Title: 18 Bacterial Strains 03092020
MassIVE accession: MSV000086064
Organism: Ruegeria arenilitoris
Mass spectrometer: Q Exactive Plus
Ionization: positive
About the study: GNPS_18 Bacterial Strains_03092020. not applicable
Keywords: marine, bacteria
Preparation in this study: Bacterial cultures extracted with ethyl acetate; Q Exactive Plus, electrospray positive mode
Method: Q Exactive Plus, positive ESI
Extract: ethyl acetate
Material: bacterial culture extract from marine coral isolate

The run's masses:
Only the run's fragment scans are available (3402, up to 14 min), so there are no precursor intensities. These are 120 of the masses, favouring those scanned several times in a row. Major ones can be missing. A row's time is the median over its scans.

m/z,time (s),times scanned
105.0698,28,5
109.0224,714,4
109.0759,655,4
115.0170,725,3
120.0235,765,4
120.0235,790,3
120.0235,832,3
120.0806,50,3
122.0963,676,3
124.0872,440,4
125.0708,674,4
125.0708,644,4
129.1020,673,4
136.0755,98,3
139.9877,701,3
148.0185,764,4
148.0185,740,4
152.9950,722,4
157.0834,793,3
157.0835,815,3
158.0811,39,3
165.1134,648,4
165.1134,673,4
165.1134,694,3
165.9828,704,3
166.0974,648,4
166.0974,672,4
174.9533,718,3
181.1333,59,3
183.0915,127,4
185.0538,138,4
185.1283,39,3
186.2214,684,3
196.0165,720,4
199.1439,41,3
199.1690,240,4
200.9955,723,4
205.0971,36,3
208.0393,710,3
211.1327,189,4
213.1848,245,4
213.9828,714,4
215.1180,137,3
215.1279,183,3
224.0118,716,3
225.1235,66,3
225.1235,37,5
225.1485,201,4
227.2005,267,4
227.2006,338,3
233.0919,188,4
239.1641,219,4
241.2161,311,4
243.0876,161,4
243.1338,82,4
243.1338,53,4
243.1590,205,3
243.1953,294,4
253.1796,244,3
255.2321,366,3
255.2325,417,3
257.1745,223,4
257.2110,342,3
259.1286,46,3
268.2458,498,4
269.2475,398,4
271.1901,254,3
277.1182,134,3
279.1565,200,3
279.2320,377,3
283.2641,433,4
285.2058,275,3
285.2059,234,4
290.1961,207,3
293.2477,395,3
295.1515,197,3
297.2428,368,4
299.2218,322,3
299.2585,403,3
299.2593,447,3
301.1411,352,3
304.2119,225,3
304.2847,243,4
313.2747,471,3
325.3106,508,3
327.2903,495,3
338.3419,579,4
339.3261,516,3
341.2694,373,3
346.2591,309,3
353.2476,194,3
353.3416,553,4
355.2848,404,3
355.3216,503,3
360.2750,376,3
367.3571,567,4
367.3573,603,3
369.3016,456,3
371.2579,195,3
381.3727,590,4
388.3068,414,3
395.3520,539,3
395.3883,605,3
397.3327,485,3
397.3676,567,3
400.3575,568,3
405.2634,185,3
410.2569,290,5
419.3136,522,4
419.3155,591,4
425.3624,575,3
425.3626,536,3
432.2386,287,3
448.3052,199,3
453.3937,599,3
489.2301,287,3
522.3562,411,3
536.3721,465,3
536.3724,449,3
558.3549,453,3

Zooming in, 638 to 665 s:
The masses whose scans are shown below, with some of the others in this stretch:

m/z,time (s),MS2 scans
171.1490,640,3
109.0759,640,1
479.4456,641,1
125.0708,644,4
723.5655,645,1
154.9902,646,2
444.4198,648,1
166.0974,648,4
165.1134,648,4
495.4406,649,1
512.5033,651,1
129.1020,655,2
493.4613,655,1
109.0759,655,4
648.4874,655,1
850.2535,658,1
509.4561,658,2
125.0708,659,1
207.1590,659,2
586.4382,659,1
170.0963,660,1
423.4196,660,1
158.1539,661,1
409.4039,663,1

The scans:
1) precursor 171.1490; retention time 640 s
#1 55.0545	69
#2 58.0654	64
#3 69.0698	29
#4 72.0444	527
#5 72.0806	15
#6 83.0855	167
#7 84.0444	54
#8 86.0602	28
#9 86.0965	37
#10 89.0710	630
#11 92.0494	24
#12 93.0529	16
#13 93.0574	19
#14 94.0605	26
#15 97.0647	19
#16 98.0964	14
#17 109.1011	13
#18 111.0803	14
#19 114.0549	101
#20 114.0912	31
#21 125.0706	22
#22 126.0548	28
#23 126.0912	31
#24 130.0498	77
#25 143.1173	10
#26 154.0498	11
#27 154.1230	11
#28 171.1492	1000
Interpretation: [M+H]+ of C9H18N2O; best candidate, uncertain: 3-Cyclohexyl-1,1-dimethylurea, CN(C)C(=O)NC1CCCCC1. Estimated probability 0.52.
Fragment ions:
  171.1492 = C9H19N2O+ (precursor)
  126.0912 = C7H12NO+ (C2H7N lost)
  114.0912 = C6H12NO+ (C3H7N lost)
  89.0710 = C3H9N2O+ (C6H10 lost)
  86.0965 = C5H12N+ (C4H7NO lost)
  86.0602 = C4H8NO+ (C5H11N lost)
  84.0444 = C4H6NO+ (C5H13N lost)
  83.0855 = C6H11+ (C3H8N2O lost)
  72.0444 = C3H6NO+ (C6H13N lost)
  69.0698 = C5H9+
  58.0654 = C3H8N+
  55.0545 = C4H7+
Chance of each structure for C9H18N2O [M+H]+:
  3-Cyclohexyl-1,1-dimethylurea, CN(C)C(=O)NC1CCCCC1, p=0.52
  not listed, p=0.48

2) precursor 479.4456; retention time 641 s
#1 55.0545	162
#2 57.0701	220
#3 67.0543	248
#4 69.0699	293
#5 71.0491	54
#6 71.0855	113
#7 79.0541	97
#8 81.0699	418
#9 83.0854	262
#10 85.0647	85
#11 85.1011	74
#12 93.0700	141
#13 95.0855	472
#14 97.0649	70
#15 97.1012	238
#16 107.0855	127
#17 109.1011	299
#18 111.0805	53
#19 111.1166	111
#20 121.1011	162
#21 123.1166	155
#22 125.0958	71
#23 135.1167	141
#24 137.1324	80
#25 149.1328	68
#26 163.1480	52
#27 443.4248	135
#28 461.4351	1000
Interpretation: Ion formula C31H59O3+; adduct and structure open. Estimated probability 0.99.
Fragment ions:
  461.4351 = C31H57O2+ (H2O lost)
  443.4248 = C31H55O+ (2 H2O lost)
  163.1480 = C12H19+
  149.1328 = C11H17+
  137.1324 = C10H17+
  135.1167 = C10H15+
  125.0958 = C8H13O+
  123.1166 = C9H15+
  121.1011 = C9H13+
  111.1166 = C8H15+
  111.0805 = C7H11O+
  109.1011 = C8H13+
  107.0855 = C8H11+
  97.1012 = C7H13+
  97.0649 = C6H9O+
  95.0855 = C7H11+
  93.0700 = C7H9+
  85.1011 = C6H13+
  85.0647 = C5H9O+
  83.0854 = C6H11+
  81.0699 = C6H9+
  79.0541 = C6H7+
  71.0855 = C5H11+
  71.0491 = C4H7O+
  69.0699 = C5H9+
  67.0543 = C5H7+
  57.0701 = C4H9+
  55.0545 = C4H7+

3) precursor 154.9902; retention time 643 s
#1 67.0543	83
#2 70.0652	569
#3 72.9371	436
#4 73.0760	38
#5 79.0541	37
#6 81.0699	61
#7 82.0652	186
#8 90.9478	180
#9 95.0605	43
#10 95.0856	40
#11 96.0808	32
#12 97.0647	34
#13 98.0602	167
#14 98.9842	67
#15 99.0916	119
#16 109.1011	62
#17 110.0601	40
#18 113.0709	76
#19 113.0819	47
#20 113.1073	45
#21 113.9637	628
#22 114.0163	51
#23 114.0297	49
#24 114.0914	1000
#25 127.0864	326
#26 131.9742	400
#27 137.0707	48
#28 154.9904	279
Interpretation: Probably not a sample metabolite as such: iron adduct ion, FeC4H7N2O+. A better scan would help confirm this. Estimated probability 0.94.

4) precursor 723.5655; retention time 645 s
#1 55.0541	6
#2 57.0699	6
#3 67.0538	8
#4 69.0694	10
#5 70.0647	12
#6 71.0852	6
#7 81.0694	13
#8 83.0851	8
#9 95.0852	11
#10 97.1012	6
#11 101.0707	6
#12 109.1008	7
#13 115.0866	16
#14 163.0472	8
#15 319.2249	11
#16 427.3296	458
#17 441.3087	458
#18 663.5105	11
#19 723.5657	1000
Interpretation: Formula candidates: C38H80N2O8P+ 0.46.

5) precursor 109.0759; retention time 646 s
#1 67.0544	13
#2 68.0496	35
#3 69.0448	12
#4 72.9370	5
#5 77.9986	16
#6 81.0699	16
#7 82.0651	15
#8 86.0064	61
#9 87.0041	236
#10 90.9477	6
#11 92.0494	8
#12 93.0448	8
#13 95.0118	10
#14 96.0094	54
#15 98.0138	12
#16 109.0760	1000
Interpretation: Ion C6H9N2+, likely [M+H]+ of C6H8N2; structure open.

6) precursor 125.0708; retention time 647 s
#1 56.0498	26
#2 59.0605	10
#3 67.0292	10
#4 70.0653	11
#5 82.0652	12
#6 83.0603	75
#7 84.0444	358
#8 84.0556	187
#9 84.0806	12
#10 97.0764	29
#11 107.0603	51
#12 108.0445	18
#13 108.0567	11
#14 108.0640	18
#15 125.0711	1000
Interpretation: Ion formula C6H9N2O+; adduct and structure open. Estimated probability 1.00. Class: Diazines.
Fragment ions:
  125.0711 = C6H9N2O+ (precursor)
  108.0445 = C6H6NO+ (NH3 lost)
  107.0603 = C6H7N2+ (H2O lost)
  97.0764 = C5H9N2+ (CO lost)
  84.0444 = C4H6NO+ (C2H3N lost)
  83.0603 = C4H7N2+ (C2H2O lost)
  56.0498 = C3H6N+ (C3H3NO lost)

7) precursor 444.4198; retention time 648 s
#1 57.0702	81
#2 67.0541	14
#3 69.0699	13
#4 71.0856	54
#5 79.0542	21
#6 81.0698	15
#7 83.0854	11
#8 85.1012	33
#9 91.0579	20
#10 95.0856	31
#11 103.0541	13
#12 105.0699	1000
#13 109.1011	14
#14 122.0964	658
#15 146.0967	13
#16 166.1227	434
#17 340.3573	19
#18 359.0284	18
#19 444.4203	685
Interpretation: Ion C30H54NO+, likely [M+H]+ of C30H53NO; structure open. Estimated probability 0.94.
Fragment ions:
  444.4203 = C30H54NO+ (precursor)
  166.1227 = C10H16NO+
  122.0964 = C8H12N+
  105.0699 = C8H9+
  71.0856 = C5H11+
  57.0702 = C4H9+

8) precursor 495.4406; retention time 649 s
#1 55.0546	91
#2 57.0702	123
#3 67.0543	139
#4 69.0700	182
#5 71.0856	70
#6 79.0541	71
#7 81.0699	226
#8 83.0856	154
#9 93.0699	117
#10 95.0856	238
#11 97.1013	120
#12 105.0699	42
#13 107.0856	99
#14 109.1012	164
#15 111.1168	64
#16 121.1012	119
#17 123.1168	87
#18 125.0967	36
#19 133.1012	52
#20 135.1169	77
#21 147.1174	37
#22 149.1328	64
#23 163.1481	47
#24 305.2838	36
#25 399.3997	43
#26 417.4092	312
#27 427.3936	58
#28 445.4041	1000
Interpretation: Ion formula C31H59O4+; adduct and structure open. Estimated probability 1.00.
Fragment ions:
  445.4041 = C30H53O2+
  427.3936 = C30H51O+
  417.4092 = C29H53O+ (C2H6O3 lost)
  399.3997 = C29H51+
  163.1481 = C12H19+
  149.1328 = C11H17+
  135.1169 = C10H15+
  133.1012 = C10H13+
  123.1168 = C9H15+
  121.1012 = C9H13+
  111.1168 = C8H15+
  109.1012 = C8H13+
  107.0856 = C8H11+
  105.0699 = C8H9+
  97.1013 = C7H13+
  95.0856 = C7H11+
  93.0699 = C7H9+
  83.0856 = C6H11+
  81.0699 = C6H9+
  79.0541 = C6H7+
  71.0856 = C5H11+
  69.0700 = C5H9+
  67.0543 = C5H7+
  57.0702 = C4H9+
  55.0546 = C4H7+

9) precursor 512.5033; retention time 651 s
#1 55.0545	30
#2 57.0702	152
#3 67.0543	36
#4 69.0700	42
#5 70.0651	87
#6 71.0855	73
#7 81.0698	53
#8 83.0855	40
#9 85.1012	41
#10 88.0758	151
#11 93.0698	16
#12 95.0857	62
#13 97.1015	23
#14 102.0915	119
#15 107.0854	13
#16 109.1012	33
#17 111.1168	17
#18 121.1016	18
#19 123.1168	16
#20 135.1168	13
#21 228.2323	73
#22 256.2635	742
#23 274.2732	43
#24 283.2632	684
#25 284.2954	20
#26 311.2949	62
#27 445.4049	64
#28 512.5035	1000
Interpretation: Ion formula C32H66NO3+; adduct and structure open. Estimated probability 0.99.
Fragment ions:
  512.5035 = C32H66NO3+ (precursor)
  311.2949 = C20H39O2+
  283.2632 = C18H35O2+
  274.2732 = C16H36NO2+
  256.2635 = C16H34NO+
  228.2323 = C14H30NO+
  109.1012 = C8H13+
  102.0915 = C5H12NO+
  95.0857 = C7H11+
  88.0758 = C4H10NO+
  85.1012 = C6H13+
  83.0855 = C6H11+
  81.0698 = C6H9+
  71.0855 = C5H11+
  70.0651 = C4H8N+
  69.0700 = C5H9+
  67.0543 = C5H7+
  57.0702 = C4H9+

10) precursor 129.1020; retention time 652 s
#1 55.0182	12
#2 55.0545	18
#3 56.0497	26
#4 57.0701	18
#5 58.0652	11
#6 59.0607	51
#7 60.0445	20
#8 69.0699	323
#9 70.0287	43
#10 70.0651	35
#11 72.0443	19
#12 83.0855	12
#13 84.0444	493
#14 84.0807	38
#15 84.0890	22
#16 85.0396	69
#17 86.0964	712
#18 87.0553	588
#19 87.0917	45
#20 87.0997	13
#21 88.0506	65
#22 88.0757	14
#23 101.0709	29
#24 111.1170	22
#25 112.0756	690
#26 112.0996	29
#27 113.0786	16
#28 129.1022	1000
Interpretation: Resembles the [M+H]+ spectrum of C3 1 N-Acyl Cadaverine (C=CC(=O)NCCCCCN, m/z 157.1335); the precursor differs by -C2H4. Likely C6H12N2O, observed as [M+H]+. The link is tentative.
Fragment ions:
  129.1022 = C6H13N2O+ (precursor)
  112.0756 = C6H10NO+ (NH3 lost)
  86.0964 = C5H12N+ (HNCO lost)
  84.0807 = C5H10N+ (CH3NO lost)
  84.0444 = C4H6NO+ (C2H7N lost)
  72.0443 = C3H6NO+ (C3H7N lost)
  70.0651 = C4H8N+ (C2H5NO lost)
  69.0699 = C5H9+ (CH4N2O lost)
  58.0652 = C3H8N+ (C3H5NO lost)
  56.0497 = C3H6N+ (C3H7NO lost)
  55.0182 = C3H3O+ (C3H10N2 lost)

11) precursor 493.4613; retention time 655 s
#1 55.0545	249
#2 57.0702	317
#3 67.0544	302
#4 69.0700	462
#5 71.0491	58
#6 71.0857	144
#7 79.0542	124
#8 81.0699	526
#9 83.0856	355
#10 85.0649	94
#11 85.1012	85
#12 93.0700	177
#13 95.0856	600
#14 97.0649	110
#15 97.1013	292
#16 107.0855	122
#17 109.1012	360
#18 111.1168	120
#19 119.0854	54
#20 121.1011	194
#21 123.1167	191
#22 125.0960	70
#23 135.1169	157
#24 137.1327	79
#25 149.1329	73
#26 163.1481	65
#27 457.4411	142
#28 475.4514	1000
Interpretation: Ion formula probably C32H61O3+. Estimated probability 0.53.
Fragment ions:
  475.4514 = C32H59O2+ (H2O lost)
  457.4411 = C32H57O+ (2 H2O lost)
  163.1481 = C12H19+
  149.1329 = C11H17+
  137.1327 = C10H17+
  135.1169 = C10H15+
  125.0960 = C8H13O+
  123.1167 = C9H15+
  121.1011 = C9H13+
  119.0854 = C9H11+
  111.1168 = C8H15+
  109.1012 = C8H13+
  107.0855 = C8H11+
  97.1013 = C7H13+
  97.0649 = C6H9O+
  95.0856 = C7H11+
  93.0700 = C7H9+
  85.1012 = C6H13+
  85.0649 = C5H9O+
  83.0856 = C6H11+
  81.0699 = C6H9+
  79.0542 = C6H7+
  71.0857 = C5H11+
  71.0491 = C4H7O+
  69.0700 = C5H9+
  67.0544 = C5H7+
  57.0702 = C4H9+
  55.0545 = C4H7+

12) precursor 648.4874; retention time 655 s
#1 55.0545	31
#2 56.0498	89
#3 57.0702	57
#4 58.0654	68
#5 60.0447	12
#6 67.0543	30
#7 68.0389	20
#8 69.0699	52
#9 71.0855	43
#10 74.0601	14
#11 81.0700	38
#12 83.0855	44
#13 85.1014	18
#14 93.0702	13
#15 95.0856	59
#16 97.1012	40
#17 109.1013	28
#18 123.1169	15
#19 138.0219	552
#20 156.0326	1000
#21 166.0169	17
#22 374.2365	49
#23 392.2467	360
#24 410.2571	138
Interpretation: Formula candidates: C35H70NO7S+ 0.79. Under C35H70NO7S+: fragments: 410.2571 C19H40NO6S+, 392.2467 C19H38NO5S+, 374.2365 C19H36NO4S+, 156.0326 C3H10NO4S+, 138.0219 C3H8NO3S+, 97.1012 C7H13+, 95.0856 C7H11+, 83.0855 C6H11+, 71.0855 C5H11+, 69.0699 C5H9+, 58.0654 C3H8N+, 57.0702 C4H9+, 56.0498 C3H6N+.

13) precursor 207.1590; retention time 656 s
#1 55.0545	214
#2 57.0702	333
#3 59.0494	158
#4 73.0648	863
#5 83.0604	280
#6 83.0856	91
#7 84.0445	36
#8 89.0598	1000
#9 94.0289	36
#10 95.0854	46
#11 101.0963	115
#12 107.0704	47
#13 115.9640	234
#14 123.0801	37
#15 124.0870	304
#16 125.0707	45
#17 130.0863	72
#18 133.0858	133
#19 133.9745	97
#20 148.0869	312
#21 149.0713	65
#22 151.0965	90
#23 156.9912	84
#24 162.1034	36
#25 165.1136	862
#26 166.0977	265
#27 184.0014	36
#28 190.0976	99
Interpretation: [M+H]+ of C10H22O4, probably Triethylene glycol monobutyl ether, CCCCOCCOCCOCCO. Estimated probability 0.71.
Fragment ions:
  151.0965 = C6H15O4+ (C4H8 lost)
  133.0858 = C6H13O3+ (C4H10O lost)
  107.0704 = C4H11O3+
  101.0963 = C6H13O+
  95.0854 = C7H11+
  89.0598 = C4H9O2+
  83.0856 = C6H11+
  73.0648 = C4H9O+
  59.0494 = C3H7O+
  57.0702 = C4H9+
  55.0545 = C4H7+
Chance of each structure for C10H22O4 [M+H]+:
  Triethylene glycol monobutyl ether, CCCCOCCOCCOCCO, p=0.71
  not listed, p=0.29

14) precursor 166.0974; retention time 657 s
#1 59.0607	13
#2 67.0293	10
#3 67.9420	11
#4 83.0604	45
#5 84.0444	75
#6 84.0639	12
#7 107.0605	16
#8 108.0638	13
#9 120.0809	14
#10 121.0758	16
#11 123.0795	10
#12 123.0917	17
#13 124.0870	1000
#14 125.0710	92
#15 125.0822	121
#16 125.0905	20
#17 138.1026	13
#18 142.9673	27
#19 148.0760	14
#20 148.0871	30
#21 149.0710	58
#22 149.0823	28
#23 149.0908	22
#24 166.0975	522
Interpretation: Ion formula C8H12N3O+; adduct and structure open. Estimated probability 0.99.
Fragment ions:
  166.0975 = C8H12N3O+ (precursor)
  149.0710 = C8H9N2O+ (NH3 lost)
  125.0710 = C6H9N2O+ (C2H3N lost)
  124.0870 = C6H10N3+ (C2H2O lost)
  84.0444 = C4H6NO+ (C4H6N2 lost)
  83.0604 = C4H7N2+ (C4H5NO lost)

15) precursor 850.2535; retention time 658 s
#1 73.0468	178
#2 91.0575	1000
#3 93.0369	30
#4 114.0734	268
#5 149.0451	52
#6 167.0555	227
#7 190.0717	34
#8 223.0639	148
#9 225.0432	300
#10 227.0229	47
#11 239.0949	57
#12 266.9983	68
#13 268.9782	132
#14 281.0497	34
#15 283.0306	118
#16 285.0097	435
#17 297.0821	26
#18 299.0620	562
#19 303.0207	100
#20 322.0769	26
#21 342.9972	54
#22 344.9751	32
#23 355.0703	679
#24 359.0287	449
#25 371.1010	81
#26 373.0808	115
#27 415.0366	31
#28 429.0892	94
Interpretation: Reads as siloxane background ion. Estimated probability 0.95.

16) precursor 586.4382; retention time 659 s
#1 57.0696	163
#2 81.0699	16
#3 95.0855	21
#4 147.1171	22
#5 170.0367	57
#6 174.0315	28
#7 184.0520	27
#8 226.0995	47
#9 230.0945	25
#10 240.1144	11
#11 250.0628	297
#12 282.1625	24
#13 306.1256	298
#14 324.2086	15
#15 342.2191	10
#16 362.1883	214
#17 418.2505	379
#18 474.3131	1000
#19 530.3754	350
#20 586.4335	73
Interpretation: Ion C36H61NO3P+, likely [M+H]+ of C36H60NO3P; structure open. Estimated probability 0.81. Class: Benzene and substituted derivatives.
Fragment ions:
  586.4335 = C36H61NO3P+ (precursor)
  530.3754 = C32H53NO3P+ (C4H8 lost)
  474.3131 = C28H45NO3P+
  418.2505 = C24H37NO3P+
  362.1883 = C20H29NO3P+
  306.1256 = C16H21NO3P+
  250.0628 = C12H13NO3P+
  57.0696 = C4H9+
Chance of each structure for C36H60NO3P [M+H]+:
  CCCCN(CCCC)P(=O)(Oc1ccc(C(C)(C)C)cc1C(C)(C)C)Oc1ccc(C(C)(C)C)cc1C(C)(C)C (in silico), p=0.11
  CC(C)(C)c1cc(C(C)(C)C)c(OP(N)(=O)Oc2c(C(C)(C)C)cc(C(C)(C)C)cc2C(C)(C)C)c(C(C)(C)C)c1 (in silico), p=0.03
  not listed, p=0.86

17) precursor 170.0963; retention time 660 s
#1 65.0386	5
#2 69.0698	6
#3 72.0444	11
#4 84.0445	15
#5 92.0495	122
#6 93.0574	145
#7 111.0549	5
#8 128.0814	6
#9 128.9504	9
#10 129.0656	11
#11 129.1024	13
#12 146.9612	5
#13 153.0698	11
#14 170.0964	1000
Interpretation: Ion formula C12H12N+; adduct and structure open. Estimated probability 1.00.
Fragment ions:
  170.0964 = C12H12N+ (precursor)
  153.0698 = C12H9+ (NH3 lost)
  93.0574 = C6H7N+•
  92.0495 = C6H6N+ (C6H6 lost)

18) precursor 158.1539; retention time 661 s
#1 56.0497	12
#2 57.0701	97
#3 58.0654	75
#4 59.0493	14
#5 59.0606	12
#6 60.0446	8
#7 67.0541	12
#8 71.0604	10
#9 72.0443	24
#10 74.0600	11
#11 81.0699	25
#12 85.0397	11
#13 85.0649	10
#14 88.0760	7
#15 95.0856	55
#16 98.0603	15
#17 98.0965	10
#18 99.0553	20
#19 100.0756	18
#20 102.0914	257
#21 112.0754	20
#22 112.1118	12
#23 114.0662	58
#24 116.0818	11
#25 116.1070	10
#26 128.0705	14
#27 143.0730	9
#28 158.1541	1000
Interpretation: Ion C9H20NO+, likely [M+H]+ of C9H19NO; structure open. Estimated probability 0.78.
Fragment ions:
  158.1541 = C9H20NO+ (precursor)
  112.1118 = C7H14N+ (C2H6O lost)
  102.0914 = C5H12NO+ (C4H8 lost)
  100.0756 = C5H10NO+ (C4H10 lost)
  95.0856 = C7H11+
  81.0699 = C6H9+
  74.0600 = C3H8NO+ (C6H12 lost)
  72.0443 = C3H6NO+ (C6H14 lost)
  67.0541 = C5H7+
  59.0493 = C3H7O+ (C6H13N lost)
  58.0654 = C3H8N+
  57.0701 = C4H9+
  56.0497 = C3H6N+

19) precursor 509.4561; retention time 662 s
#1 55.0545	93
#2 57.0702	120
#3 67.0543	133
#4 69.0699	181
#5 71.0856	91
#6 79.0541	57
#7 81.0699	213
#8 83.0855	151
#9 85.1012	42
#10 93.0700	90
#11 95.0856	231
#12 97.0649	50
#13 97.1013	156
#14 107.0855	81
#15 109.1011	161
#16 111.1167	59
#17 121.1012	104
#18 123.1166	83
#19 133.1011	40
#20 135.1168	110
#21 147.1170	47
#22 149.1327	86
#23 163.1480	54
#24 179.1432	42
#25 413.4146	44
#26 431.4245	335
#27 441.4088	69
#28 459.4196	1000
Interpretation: Ion formula C32H61O4+; adduct and structure open. Estimated probability 0.98. Class: Fatty Acyls.
Fragment ions:
  459.4196 = C31H55O2+
  441.4088 = C31H53O+
  431.4245 = C30H55O+ (C2H6O3 lost)
  413.4146 = C30H53+
  179.1432 = C12H19O+
  163.1480 = C12H19+
  149.1327 = C11H17+
  147.1170 = C11H15+
  135.1168 = C10H15+
  123.1166 = C9H15+
  121.1012 = C9H13+
  111.1167 = C8H15+
  109.1011 = C8H13+
  107.0855 = C8H11+
  97.1013 = C7H13+
  97.0649 = C6H9O+
  95.0856 = C7H11+
  93.0700 = C7H9+
  85.1012 = C6H13+
  83.0855 = C6H11+
  81.0699 = C6H9+
  79.0541 = C6H7+
  71.0856 = C5H11+
  69.0699 = C5H9+
  67.0543 = C5H7+
  57.0702 = C4H9+
  55.0545 = C4H7+

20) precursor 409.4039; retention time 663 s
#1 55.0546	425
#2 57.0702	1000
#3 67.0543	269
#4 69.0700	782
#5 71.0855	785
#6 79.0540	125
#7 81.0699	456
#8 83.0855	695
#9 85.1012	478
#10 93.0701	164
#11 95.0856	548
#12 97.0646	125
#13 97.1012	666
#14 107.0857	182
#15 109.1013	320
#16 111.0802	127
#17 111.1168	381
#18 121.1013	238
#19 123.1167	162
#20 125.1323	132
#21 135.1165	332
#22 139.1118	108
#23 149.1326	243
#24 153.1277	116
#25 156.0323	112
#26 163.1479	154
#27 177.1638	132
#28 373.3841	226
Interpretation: Ion C27H53O2+, likely [M+H]+ of C27H52O2; structure open. Estimated probability 0.86.
Fragment ions:
  373.3841 = C27H49+ (2 H2O lost)
  177.1638 = C13H21+
  163.1479 = C12H19+
  153.1277 = C10H17O+
  149.1326 = C11H17+
  139.1118 = C9H15O+
  135.1165 = C10H15+
  125.1323 = C9H17+
  123.1167 = C9H15+
  121.1013 = C9H13+
  111.1168 = C8H15+
  111.0802 = C7H11O+
  109.1013 = C8H13+
  107.0857 = C8H11+
  97.1012 = C7H13+
  97.0646 = C6H9O+
  95.0856 = C7H11+
  93.0701 = C7H9+
  85.1012 = C6H13+
  83.0855 = C6H11+
  81.0699 = C6H9+
  79.0540 = C6H7+
  71.0855 = C5H11+
  69.0700 = C5H9+
  67.0543 = C5H7+
  57.0702 = C4H9+
  55.0546 = C4H7+

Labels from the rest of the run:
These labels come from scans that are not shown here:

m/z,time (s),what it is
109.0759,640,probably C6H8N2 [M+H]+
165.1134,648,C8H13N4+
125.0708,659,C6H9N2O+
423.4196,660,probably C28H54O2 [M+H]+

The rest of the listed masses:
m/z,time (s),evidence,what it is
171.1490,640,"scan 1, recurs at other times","tentatively 3-Cyclohexyl-1,1-dimethylurea, C9H18N2O [M+H]+ (perhaps background, or a peak's tail)"
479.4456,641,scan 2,C31H59O3+
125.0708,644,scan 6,C6H9N2O+
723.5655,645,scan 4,no label
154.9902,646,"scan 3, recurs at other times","probably an iron adduct ion (perhaps background, or a peak's tail)"
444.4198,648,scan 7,probably C30H53NO [M+H]+
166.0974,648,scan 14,C8H12N3O+
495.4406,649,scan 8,C31H59O4+
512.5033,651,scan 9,C32H66NO3+
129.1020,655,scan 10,probably C6H12N2O [M+H]+
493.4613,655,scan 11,tentatively C32H61O3+
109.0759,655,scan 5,probably C6H8N2 [M+H]+
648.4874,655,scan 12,no label
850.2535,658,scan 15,probably a siloxane background ion
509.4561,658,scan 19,C32H61O4+
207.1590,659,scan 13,"likely Triethylene glycol monobutyl ether, C10H22O4 [M+H]+, usually a lab contaminant"
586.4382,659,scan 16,probably C36H60NO3P [M+H]+
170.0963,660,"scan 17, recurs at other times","C12H12N+ (perhaps background, or a peak's tail)"
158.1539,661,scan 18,probably C9H19NO [M+H]+
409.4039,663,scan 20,probably C27H52O2 [M+H]+